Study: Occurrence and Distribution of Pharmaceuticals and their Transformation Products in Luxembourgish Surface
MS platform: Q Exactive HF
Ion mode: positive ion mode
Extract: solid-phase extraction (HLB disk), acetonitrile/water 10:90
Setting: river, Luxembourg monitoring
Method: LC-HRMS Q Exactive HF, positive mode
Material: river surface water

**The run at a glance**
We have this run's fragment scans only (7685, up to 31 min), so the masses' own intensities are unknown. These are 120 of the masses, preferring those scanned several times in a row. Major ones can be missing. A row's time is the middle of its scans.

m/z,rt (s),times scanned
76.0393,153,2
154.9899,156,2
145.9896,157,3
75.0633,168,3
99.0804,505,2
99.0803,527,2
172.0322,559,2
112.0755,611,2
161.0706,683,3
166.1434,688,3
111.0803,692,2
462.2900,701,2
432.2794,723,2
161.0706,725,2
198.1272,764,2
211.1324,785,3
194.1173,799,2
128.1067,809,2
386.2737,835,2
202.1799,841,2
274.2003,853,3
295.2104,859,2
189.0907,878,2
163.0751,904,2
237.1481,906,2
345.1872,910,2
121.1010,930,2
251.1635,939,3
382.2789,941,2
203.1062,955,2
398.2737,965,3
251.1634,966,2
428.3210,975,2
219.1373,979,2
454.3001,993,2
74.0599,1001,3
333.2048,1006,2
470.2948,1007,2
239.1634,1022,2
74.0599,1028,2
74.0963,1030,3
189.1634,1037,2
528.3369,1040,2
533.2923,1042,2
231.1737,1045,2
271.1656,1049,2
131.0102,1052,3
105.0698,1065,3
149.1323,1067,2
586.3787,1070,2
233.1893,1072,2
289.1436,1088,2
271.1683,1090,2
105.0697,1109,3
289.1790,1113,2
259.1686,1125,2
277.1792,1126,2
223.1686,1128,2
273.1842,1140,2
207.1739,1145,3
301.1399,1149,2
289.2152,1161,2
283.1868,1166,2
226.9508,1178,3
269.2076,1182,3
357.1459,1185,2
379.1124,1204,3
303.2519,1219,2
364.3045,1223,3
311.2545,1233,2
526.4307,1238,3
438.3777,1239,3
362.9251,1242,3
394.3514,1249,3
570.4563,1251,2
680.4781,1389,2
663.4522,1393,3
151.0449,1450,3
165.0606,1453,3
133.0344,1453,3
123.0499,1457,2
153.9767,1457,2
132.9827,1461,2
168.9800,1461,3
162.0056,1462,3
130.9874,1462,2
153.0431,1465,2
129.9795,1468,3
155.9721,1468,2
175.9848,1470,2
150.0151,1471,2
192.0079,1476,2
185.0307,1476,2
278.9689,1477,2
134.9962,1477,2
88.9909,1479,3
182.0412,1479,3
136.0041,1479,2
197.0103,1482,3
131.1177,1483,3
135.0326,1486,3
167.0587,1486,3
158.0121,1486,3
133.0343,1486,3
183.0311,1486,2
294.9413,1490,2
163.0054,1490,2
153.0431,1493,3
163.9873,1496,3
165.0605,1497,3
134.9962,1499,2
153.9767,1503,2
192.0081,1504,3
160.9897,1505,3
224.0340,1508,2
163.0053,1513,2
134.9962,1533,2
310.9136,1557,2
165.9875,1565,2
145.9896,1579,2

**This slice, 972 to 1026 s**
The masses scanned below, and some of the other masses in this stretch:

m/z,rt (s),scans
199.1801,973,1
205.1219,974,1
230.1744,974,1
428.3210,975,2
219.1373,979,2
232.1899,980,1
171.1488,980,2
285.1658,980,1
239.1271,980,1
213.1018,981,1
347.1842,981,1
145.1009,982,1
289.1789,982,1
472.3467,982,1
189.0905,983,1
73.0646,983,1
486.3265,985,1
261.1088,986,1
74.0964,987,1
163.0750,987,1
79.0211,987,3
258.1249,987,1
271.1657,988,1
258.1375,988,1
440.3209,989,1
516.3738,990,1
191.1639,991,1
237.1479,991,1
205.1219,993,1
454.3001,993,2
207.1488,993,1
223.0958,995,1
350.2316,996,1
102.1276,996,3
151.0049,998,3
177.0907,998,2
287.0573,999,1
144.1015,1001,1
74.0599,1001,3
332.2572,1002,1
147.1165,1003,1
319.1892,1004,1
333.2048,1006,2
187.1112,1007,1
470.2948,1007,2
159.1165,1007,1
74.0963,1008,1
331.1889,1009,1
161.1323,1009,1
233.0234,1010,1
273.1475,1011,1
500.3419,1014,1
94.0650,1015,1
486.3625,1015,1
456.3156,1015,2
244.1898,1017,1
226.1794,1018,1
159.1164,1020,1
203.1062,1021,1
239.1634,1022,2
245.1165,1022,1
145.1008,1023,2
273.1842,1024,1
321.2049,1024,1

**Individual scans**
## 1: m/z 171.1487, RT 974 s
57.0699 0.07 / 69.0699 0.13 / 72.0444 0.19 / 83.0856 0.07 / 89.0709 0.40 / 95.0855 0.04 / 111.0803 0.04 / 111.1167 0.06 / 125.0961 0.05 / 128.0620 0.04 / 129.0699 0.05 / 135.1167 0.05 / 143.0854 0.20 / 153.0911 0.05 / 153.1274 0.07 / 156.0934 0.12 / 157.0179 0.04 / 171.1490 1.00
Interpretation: [M+H]+ of C9H18N2O; a weak lead is 3-Cyclohexyl-1,1-dimethylurea, CN(C)C(=O)NC1CCCCC1 or something close to it. Confidence 0.51.
Peak formulas, by exact mass:
m/z 57.0699 C4H9+
m/z 69.0699 C5H9+
m/z 72.0444 C3H6NO+ loss of C6H13N
m/z 83.0856 C6H11+ loss of C3H8N2O
m/z 89.0709 C3H9N2O+ loss of C6H10
m/z 95.0855 C7H11+ loss of C2H8N2O
m/z 111.0803 C7H11O+ loss of C2H8N2
m/z 111.1167 C8H15+ loss of CH4N2O
m/z 125.0961 C8H13O+ loss of CH6N2
m/z 171.1490 precursor
Possible structures for C9H18N2O [M+H]+ (probability):
0.32 3-Cyclohexyl-1,1-dimethylurea, CN(C)C(=O)NC1CCCCC1
0.68 other

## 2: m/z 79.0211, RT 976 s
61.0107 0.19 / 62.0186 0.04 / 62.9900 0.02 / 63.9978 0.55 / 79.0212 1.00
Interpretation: [M+H]+ of C2H6OS: Dimethyl sulfoxide, C[S+](C)[O-]. Confidence 0.90.
Peak formulas, by exact mass:
m/z 61.0107 C2H5S+ loss of H2O
m/z 79.0212 precursor
Possible structures for C2H6OS [M+H]+ (probability):
0.90 Dimethyl sulfoxide, C[S+](C)[O-]
0.10 other

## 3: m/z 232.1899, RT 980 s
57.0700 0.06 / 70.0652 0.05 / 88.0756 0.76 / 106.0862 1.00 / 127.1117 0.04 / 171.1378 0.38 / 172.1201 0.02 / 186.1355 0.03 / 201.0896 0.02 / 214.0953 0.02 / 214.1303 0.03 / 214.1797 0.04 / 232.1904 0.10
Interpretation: [M+H]+ of C12H25NO3, probably N,N-bis(2-hydroxyethyl)octanamide, CCCCCCCC(=O)N(CCO)CCO. Confidence 0.78.
Peak formulas, by exact mass:
m/z 57.0700 C4H9+ (*CCCC)
m/z 70.0652 C4H8N+
m/z 88.0756 C4H10NO+
m/z 106.0862 C4H12NO2+ (*N(CCO)CCO)
m/z 127.1117 C8H15O+ (*C(=O)CCCCCCC)
m/z 171.1378 C10H19O2+ loss of C2H7NO
m/z 214.1797 C12H24NO2+ loss of H2O
m/z 232.1904 precursor
Possible structures for C12H25NO3 [M+H]+ (probability):
0.78 N,N-bis(2-hydroxyethyl)octanamide, CCCCCCCC(=O)N(CCO)CCO
0.22 other

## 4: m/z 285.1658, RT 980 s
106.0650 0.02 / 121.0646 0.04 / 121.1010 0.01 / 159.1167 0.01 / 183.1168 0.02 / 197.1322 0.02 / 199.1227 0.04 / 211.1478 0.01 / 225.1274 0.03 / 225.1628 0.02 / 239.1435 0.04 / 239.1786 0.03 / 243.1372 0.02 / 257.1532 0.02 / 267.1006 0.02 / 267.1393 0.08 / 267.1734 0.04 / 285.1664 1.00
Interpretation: Reads as calcium adduct ion (CaC13H29N2S+). Confidence 0.52.

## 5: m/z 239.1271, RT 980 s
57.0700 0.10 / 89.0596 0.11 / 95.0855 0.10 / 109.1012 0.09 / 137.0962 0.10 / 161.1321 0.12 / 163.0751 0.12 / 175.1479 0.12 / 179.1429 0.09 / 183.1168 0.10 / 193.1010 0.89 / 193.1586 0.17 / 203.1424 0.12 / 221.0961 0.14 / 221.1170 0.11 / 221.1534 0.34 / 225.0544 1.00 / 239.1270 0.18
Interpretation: Composition C13H19O4+; not identified further. This scan alone may not settle the call.

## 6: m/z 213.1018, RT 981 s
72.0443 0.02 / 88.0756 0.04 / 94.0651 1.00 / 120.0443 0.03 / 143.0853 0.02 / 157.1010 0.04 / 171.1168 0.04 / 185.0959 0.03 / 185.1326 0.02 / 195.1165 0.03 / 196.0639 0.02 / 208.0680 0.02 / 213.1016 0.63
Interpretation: [M+H]+ of C13H12N2O: 1,3-Diphenylurea, O=C(Nc1ccccc1)Nc1ccccc1. Confidence 0.96. Likely class: Benzene and substituted derivatives.
Peak formulas, by exact mass:
m/z 94.0651 C6H8N+ (*Nc1ccccc1)
m/z 157.1010 C12H13+ loss of CN2O
m/z 213.1016 precursor
Possible structures for C13H12N2O [M+H]+ (probability):
0.96 1,3-Diphenylurea, O=C(Nc1ccccc1)Nc1ccccc1
0.04 other

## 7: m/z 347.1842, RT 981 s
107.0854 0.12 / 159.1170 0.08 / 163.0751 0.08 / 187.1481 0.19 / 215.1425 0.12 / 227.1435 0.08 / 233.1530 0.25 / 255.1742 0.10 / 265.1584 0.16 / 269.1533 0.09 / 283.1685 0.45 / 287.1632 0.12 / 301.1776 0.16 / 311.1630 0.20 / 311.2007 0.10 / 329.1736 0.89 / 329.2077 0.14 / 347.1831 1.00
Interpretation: Composition C20H27O5+; not identified further. Confidence 0.99.
Peak formulas, by exact mass:
m/z 107.0854 C8H11+
m/z 159.1170 C12H15+
m/z 163.0751 C10H11O2+
m/z 187.1481 C14H19+
m/z 215.1425 C15H19O+
m/z 227.1435 C16H19O+
m/z 233.1530 C15H21O2+
m/z 255.1742 C18H23O+ loss of C2H4O4
m/z 265.1584 C19H21O+
m/z 269.1533 C18H21O2+ loss of C2H6O3
m/z 283.1685 C19H23O2+ loss of CH2O2 + H2O
m/z 287.1632 C18H23O3+ loss of C2H4O2
m/z 301.1776 C19H25O3+ loss of CH2O2
m/z 311.1630 C20H23O3+ loss of 2 H2O
m/z 329.1736 C20H25O4+ loss of H2O
m/z 347.1831 precursor

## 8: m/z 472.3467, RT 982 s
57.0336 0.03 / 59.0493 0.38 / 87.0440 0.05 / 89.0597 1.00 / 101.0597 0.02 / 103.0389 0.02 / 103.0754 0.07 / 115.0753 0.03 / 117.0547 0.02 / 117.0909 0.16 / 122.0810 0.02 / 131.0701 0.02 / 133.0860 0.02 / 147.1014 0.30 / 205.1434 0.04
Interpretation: C22H50NO9+; most likely C22H46O9 as [M+NH4]+. No structure assigned. Confidence 0.96. Likely class: Organooxygen compounds.
Peak formulas, by exact mass:
m/z 59.0493 C3H7O+
m/z 87.0440 C4H7O2+
m/z 89.0597 C4H9O2+
m/z 103.0754 C5H11O2+
m/z 117.0909 C6H13O2+
m/z 147.1014 C7H15O3+
m/z 205.1434 C10H21O4+

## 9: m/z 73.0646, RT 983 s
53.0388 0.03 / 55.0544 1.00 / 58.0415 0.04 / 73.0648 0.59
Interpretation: C4H9O+; most likely C4H8O as [M+H]+. No structure assigned. Confidence 0.95. Likely class: Organooxygen compounds.
Peak formulas, by exact mass:
m/z 55.0544 C4H7+ loss of H2O
m/z 73.0648 precursor
Possible structures for C4H8O [M+H]+ (probability):
0.47 Butanone, CCC(C)=O
0.11 2-methylpropanal, CC(C)C=O
0.42 other

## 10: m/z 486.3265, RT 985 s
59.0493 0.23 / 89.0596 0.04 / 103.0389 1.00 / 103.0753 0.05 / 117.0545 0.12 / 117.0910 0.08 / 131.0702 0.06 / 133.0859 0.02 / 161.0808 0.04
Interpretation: C22H48NO10+; most likely C22H44O10 as [M+NH4]+. No structure assigned. Confidence 0.88. Likely class: Carboxylic acids and derivatives.
Peak formulas, by exact mass:
m/z 59.0493 C3H7O+
m/z 103.0389 C4H7O3+
m/z 103.0753 C5H11O2+
m/z 117.0545 C5H9O3+
m/z 117.0910 C6H13O2+
m/z 131.0702 C6H11O3+
m/z 161.0808 C7H13O4+
Possible structures for C22H44O10 [M+NH4]+ (probability):
0.22 COCCOCCOCCOCCOCCOCCOCCOCCC(=O)OC(C)(C)C
0.07 CCOCCOCCOCCOCCOCCOCCOCCOCC(=O)OC(C)(C)C
0.03 COCCOCCCOCCOCCOCCOCCOCCOCC(=O)OC(C)(C)C (in silico)
0.68 other

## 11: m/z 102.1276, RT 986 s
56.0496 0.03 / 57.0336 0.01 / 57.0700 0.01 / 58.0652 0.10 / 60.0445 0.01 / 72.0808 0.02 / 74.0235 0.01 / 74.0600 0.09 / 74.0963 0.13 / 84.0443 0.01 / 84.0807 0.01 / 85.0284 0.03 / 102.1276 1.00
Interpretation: [M+H]+ of C6H15N; best candidate, uncertain: Triethylamine, CCN(CC)CC. Confidence 0.56. Likely class: Organonitrogen compounds.
Peak formulas, by exact mass:
m/z 57.0700 C4H9+ loss of C2H7N
m/z 58.0652 C3H8N+ loss of C3H8
m/z 72.0808 C4H10N+ loss of C2H6
m/z 74.0963 C4H12N+ loss of C2H4
m/z 102.1276 precursor
Possible structures for C6H15N [M+H]+ (probability):
0.56 Triethylamine, CCN(CC)CC
0.44 other

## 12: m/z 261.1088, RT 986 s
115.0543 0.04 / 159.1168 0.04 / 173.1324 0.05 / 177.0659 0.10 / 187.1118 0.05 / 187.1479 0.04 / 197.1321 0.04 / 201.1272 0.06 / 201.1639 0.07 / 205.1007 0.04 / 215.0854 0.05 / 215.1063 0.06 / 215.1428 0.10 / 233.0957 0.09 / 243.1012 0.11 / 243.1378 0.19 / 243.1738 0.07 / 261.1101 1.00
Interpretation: Ion formula probably C13H18NaO4+. This scan alone may not settle the call.

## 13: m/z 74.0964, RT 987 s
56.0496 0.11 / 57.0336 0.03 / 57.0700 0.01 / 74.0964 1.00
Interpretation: Ion formula probably C4H12N+. May be an in-source fragment.

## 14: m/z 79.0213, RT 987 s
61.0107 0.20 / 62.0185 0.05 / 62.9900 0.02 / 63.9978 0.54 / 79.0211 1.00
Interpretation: [M+H]+ of C2H6OS: Dimethyl sulfoxide, C[S+](C)[O-]. Confidence 0.90.
Peak formulas, by exact mass:
m/z 61.0107 C2H5S+ loss of H2O
m/z 79.0211 precursor
Possible structures for C2H6OS [M+H]+ (probability):
0.90 Dimethyl sulfoxide, C[S+](C)[O-]
0.10 other

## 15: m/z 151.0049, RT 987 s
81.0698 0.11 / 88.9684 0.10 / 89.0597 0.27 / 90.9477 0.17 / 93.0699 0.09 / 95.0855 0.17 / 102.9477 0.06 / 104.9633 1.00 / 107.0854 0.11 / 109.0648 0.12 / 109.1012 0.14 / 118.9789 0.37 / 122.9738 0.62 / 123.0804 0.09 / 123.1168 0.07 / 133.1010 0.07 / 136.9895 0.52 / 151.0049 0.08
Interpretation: Reads as inorganic or metal-containing ion. Confidence 0.80.

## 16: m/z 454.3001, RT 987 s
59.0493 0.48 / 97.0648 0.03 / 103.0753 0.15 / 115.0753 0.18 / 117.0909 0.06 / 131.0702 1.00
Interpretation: Ion formula probably C21H44NO9+. Confidence 0.64.
Peak formulas, by exact mass:
m/z 59.0493 C3H7O+
m/z 103.0753 C5H11O2+
m/z 115.0753 C6H11O2+
m/z 117.0909 C6H13O2+
m/z 131.0702 C6H11O3+

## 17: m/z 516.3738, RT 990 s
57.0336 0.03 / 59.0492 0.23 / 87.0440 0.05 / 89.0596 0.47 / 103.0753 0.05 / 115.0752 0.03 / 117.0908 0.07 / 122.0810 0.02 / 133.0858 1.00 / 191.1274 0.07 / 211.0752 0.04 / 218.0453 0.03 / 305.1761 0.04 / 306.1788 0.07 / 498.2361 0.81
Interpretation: C24H54NO10+; most likely C24H50O10 as [M+NH4]+. No structure assigned. Confidence 0.93. Likely class: Organooxygen compounds.
Peak formulas, by exact mass:
m/z 59.0492 C3H7O+
m/z 87.0440 C4H7O2+
m/z 89.0596 C4H9O2+
m/z 103.0753 C5H11O2+
m/z 117.0908 C6H13O2+
m/z 133.0858 C6H13O3+
m/z 191.1274 C9H19O4+

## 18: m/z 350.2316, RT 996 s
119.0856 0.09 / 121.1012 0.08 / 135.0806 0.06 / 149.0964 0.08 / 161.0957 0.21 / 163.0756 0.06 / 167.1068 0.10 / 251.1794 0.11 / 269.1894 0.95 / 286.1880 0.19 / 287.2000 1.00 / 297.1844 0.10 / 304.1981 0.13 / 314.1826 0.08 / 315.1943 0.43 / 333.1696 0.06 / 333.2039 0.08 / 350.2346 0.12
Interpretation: C20H32NO4+; most likely C20H28O4 as [M+NH4]+. No structure assigned. Confidence 0.94.
Peak formulas, by exact mass:
m/z 119.0856 C9H11+
m/z 121.1012 C9H13+
m/z 135.0806 C9H11O+
m/z 149.0964 C10H13O+
m/z 161.0957 C11H13O+
m/z 163.0756 C10H11O2+
m/z 167.1068 C10H15O2+
m/z 251.1794 C19H23+
m/z 269.1894 C19H25O+
m/z 287.2000 C19H27O2+ loss of CH5NO2
m/z 297.1844 C20H25O2+ loss of 2 H2O + NH3
m/z 315.1943 C20H27O3+ loss of H2O + NH3
m/z 333.2039 C20H29O4+ loss of NH3
m/z 350.2346 precursor

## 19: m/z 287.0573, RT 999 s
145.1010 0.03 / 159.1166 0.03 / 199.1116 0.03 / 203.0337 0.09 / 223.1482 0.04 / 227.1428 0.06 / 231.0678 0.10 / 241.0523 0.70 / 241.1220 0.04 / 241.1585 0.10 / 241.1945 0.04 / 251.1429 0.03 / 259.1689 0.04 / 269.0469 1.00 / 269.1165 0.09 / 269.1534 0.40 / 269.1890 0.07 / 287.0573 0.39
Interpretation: Composition C15H12ClN2O2+; not identified further. Confidence 0.99.
Peak formulas, by exact mass:
m/z 231.0678 C13H12ClN2+ loss of C2O2
m/z 241.0523 C14H10ClN2+ loss of CH2O2
m/z 269.0469 C15H10ClN2O+ loss of H2O
m/z 287.0573 precursor

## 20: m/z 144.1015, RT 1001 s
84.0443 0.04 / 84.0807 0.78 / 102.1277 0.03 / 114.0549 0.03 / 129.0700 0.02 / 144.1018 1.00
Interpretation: Composition C7H14NO2+; not identified further. Confidence 0.98.
Peak formulas, by exact mass:
m/z 84.0443 C4H6NO+ loss of C3H8O
m/z 84.0807 C5H10N+ loss of C2H4O2
m/z 144.1018 precursor

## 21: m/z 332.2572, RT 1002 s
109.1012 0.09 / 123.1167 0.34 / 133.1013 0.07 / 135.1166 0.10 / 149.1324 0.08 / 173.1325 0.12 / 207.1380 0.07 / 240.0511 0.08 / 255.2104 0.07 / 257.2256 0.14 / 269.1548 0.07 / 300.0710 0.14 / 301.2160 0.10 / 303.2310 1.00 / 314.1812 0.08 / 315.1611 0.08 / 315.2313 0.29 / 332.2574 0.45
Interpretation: Composition C21H34NO2+; not identified further. Confidence 0.98.
Peak formulas, by exact mass:
m/z 109.1012 C8H13+
m/z 123.1167 C9H15+
m/z 133.1013 C10H13+
m/z 135.1166 C10H15+
m/z 149.1324 C11H17+
m/z 173.1325 C13H17+
m/z 207.1380 C13H19O2+
m/z 255.2104 C19H27+ loss of C2H7NO2
m/z 257.2256 C19H29+ loss of C2H5NO2
m/z 301.2160 C20H29O2+ loss of CH5N
m/z 303.2310 C20H31O2+ loss of CH3N
m/z 315.2313 C21H31O2+ loss of NH3
m/z 332.2574 precursor

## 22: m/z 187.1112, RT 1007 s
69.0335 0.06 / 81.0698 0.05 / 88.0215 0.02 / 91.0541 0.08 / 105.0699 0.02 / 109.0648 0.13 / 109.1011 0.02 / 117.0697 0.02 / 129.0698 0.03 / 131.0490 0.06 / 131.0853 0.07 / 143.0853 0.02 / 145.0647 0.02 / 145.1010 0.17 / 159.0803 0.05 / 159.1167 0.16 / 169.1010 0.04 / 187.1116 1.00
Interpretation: Composition C13H15O+; not identified further. Confidence 0.99.
Peak formulas, by exact mass:
m/z 69.0335 C4H5O+
m/z 81.0698 C6H9+
m/z 91.0541 C7H7+ loss of C6H8O
m/z 105.0699 C8H9+ loss of C5H6O
m/z 109.0648 C7H9O+ loss of C6H6
m/z 117.0697 C9H9+ loss of C4H6O
m/z 129.0698 C10H9+ loss of C3H6O
m/z 131.0490 C9H7O+ loss of C4H8
m/z 131.0853 C10H11+ loss of C3H4O
m/z 143.0853 C11H11+ loss of C2H4O
m/z 145.0647 C10H9O+ loss of C3H6
m/z 145.1010 C11H13+ loss of C2H2O
m/z 159.0803 C11H11O+ loss of C2H4
m/z 159.1167 C12H15+ loss of CO
m/z 169.1010 C13H13+ loss of H2O
m/z 187.1116 precursor

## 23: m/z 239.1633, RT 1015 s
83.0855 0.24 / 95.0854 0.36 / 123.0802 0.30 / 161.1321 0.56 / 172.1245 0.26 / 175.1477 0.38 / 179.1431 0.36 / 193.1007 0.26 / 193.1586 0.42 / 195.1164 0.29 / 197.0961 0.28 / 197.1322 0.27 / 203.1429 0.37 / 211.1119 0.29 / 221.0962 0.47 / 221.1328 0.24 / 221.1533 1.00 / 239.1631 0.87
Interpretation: Composition C14H23O3+; not identified further. Confidence 1.00.
Peak formulas, by exact mass:
m/z 83.0855 C6H11+
m/z 95.0854 C7H11+
m/z 123.0802 C8H11O+
m/z 161.1321 C12H17+ loss of C2H6O3
m/z 175.1477 C13H19+ loss of CH2O2 + H2O
m/z 179.1431 C12H19O+ loss of C2H4O2
m/z 193.1586 C13H21O+ loss of CH2O2
m/z 203.1429 C14H19O+ loss of 2 H2O
m/z 221.1533 C14H21O2+ loss of H2O
m/z 239.1631 precursor

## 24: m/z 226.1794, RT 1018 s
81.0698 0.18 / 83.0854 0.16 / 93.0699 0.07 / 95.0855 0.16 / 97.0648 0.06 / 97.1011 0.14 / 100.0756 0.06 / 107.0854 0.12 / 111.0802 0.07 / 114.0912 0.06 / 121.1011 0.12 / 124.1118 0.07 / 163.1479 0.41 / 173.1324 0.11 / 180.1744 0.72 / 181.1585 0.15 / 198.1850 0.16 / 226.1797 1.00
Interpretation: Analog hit: Brassylic acid | O=C(O)CCCCCCCCCCCC(=O)O | [M+H-H2O]+ | delta -0.9840 | +HN -O. Ion formula C13H24NO2+. The link is tentative.
Peak formulas, by exact mass:
m/z 81.0698 C6H9+
m/z 83.0854 C6H11+
m/z 93.0699 C7H9+
m/z 95.0855 C7H11+
m/z 97.0648 C6H9O+
m/z 97.1011 C7H13+
m/z 100.0756 C5H10NO+
m/z 107.0854 C8H11+
m/z 111.0802 C7H11O+
m/z 114.0912 C6H12NO+
m/z 121.1011 C9H13+
m/z 124.1118 C8H14N+
m/z 163.1479 C12H19+ loss of CH5NO2
m/z 173.1324 C13H17+ loss of 2 H2O + NH3
m/z 180.1744 C12H22N+ loss of CH2O2
m/z 181.1585 C12H21O+ loss of CH3NO
m/z 226.1797 precursor

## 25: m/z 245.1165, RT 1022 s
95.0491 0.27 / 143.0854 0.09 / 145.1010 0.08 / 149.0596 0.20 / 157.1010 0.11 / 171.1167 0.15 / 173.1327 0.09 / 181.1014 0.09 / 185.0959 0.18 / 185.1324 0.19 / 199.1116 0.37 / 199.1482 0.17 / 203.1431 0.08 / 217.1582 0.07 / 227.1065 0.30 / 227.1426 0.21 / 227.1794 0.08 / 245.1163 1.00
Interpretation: Composition C15H17O3+; not identified further. Confidence 1.00.
Peak formulas, by exact mass:
m/z 95.0491 C6H7O+
m/z 143.0854 C11H11+
m/z 145.1010 C11H13+
m/z 149.0596 C9H9O2+ loss of C6H8O
m/z 157.1010 C12H13+ loss of C3H4O3
m/z 171.1167 C13H15+ loss of C2H2O3
m/z 173.1327 C13H17+ loss of C2O3
m/z 181.1014 C14H13+ loss of CH2O2 + H2O
m/z 185.0959 C13H13O+ loss of C2H4O2
m/z 199.1116 C14H15O+ loss of CH2O2
m/z 227.1065 C15H15O2+ loss of H2O
m/z 245.1163 precursor

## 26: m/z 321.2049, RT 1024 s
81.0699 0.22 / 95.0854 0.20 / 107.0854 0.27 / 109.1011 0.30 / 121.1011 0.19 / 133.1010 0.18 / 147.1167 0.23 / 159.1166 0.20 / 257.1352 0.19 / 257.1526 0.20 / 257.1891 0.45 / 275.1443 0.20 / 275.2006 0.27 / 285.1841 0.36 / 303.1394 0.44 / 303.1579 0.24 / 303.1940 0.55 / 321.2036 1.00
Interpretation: Composition C19H29O4+; not identified further. Confidence 1.00.
Peak formulas, by exact mass:
m/z 81.0699 C6H9+
m/z 95.0854 C7H11+
m/z 107.0854 C8H11+
m/z 109.1011 C8H13+
m/z 121.1011 C9H13+
m/z 133.1010 C10H13+
m/z 147.1167 C11H15+
m/z 159.1166 C12H15+
m/z 257.1526 C17H21O2+
m/z 257.1891 C18H25O+ loss of CH2O2 + H2O
m/z 275.2006 C18H27O2+ loss of CH2O2
m/z 285.1841 C19H25O2+ loss of 2 H2O
m/z 303.1940 C19H27O3+ loss of H2O
m/z 321.2036 precursor

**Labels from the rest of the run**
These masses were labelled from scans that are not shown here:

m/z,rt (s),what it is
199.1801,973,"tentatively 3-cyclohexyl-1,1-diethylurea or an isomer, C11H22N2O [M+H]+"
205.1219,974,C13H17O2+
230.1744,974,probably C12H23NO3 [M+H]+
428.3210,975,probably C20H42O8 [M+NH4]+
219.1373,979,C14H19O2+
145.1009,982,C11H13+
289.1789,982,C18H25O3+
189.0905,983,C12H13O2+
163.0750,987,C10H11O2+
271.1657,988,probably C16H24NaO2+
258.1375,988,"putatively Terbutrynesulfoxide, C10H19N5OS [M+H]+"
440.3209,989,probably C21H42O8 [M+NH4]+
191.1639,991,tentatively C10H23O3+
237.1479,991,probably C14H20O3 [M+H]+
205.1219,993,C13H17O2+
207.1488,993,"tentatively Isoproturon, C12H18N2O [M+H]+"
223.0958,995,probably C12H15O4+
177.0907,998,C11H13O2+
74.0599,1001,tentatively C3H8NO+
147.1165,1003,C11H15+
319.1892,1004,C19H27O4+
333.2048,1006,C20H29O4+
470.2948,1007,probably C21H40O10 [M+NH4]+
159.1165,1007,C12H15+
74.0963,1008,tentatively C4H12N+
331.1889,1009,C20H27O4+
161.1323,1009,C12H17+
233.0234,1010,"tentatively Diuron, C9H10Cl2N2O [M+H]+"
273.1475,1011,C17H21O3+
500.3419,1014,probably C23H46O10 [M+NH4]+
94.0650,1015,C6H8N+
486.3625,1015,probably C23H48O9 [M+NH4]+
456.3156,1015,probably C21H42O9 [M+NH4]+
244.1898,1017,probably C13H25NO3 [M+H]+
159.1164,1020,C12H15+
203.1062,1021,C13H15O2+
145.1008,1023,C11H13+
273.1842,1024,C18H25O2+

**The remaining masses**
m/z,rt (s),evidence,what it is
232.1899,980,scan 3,"likely N,N-bis(2-hydroxyethyl)octanamide, C12H25NO3 [M+H]+, usually a lab contaminant"
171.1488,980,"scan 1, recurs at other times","tentatively 3-Cyclohexyl-1,1-dimethylurea or an isomer, C9H18N2O [M+H]+ (perhaps background, or a peak's tail)"
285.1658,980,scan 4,probably a calcium adduct ion
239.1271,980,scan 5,probably C13H19O4+
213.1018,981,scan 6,"1,3-Diphenylurea, C13H12N2O [M+H]+, usually a lab contaminant"
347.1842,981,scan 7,C20H27O5+
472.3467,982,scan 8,probably C22H46O9 [M+NH4]+
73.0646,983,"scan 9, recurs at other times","probably C4H8O [M+H]+ (perhaps background, or a peak's tail)"
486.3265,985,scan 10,probably C22H44O10 [M+NH4]+
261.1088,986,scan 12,tentatively C13H18NaO4+
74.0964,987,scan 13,tentatively C4H12N+
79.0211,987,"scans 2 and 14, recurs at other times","Dimethyl sulfoxide, C2H6OS [M+H]+, usually a lab contaminant (perhaps background, or a peak's tail)"
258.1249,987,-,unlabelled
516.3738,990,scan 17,probably C24H50O10 [M+NH4]+
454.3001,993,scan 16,tentatively C21H44NO9+
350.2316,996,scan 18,probably C20H28O4 [M+NH4]+
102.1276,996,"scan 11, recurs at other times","tentatively Triethylamine, C6H15N [M+H]+, usually a lab contaminant (perhaps background, or a peak's tail)"
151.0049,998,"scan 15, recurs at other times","probably an inorganic or metal-containing ion (perhaps background, or a peak's tail)"
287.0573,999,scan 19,C15H12ClN2O2+
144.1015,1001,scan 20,C7H14NO2+
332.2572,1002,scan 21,C21H34NO2+
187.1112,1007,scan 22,C13H15O+
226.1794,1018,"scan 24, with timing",probably [M+H-H2O]+ of the molecule that gives 244.1898 (C13H25NO3)
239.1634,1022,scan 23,C14H23O3+
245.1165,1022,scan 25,C15H17O3+
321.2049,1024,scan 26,C19H29O4+

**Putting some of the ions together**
- At 1017 s, 2 masses probably come from one molecule, C13H25NO3: 244.1898 [M+H]+ and 226.1794 [M+H-H2O]+.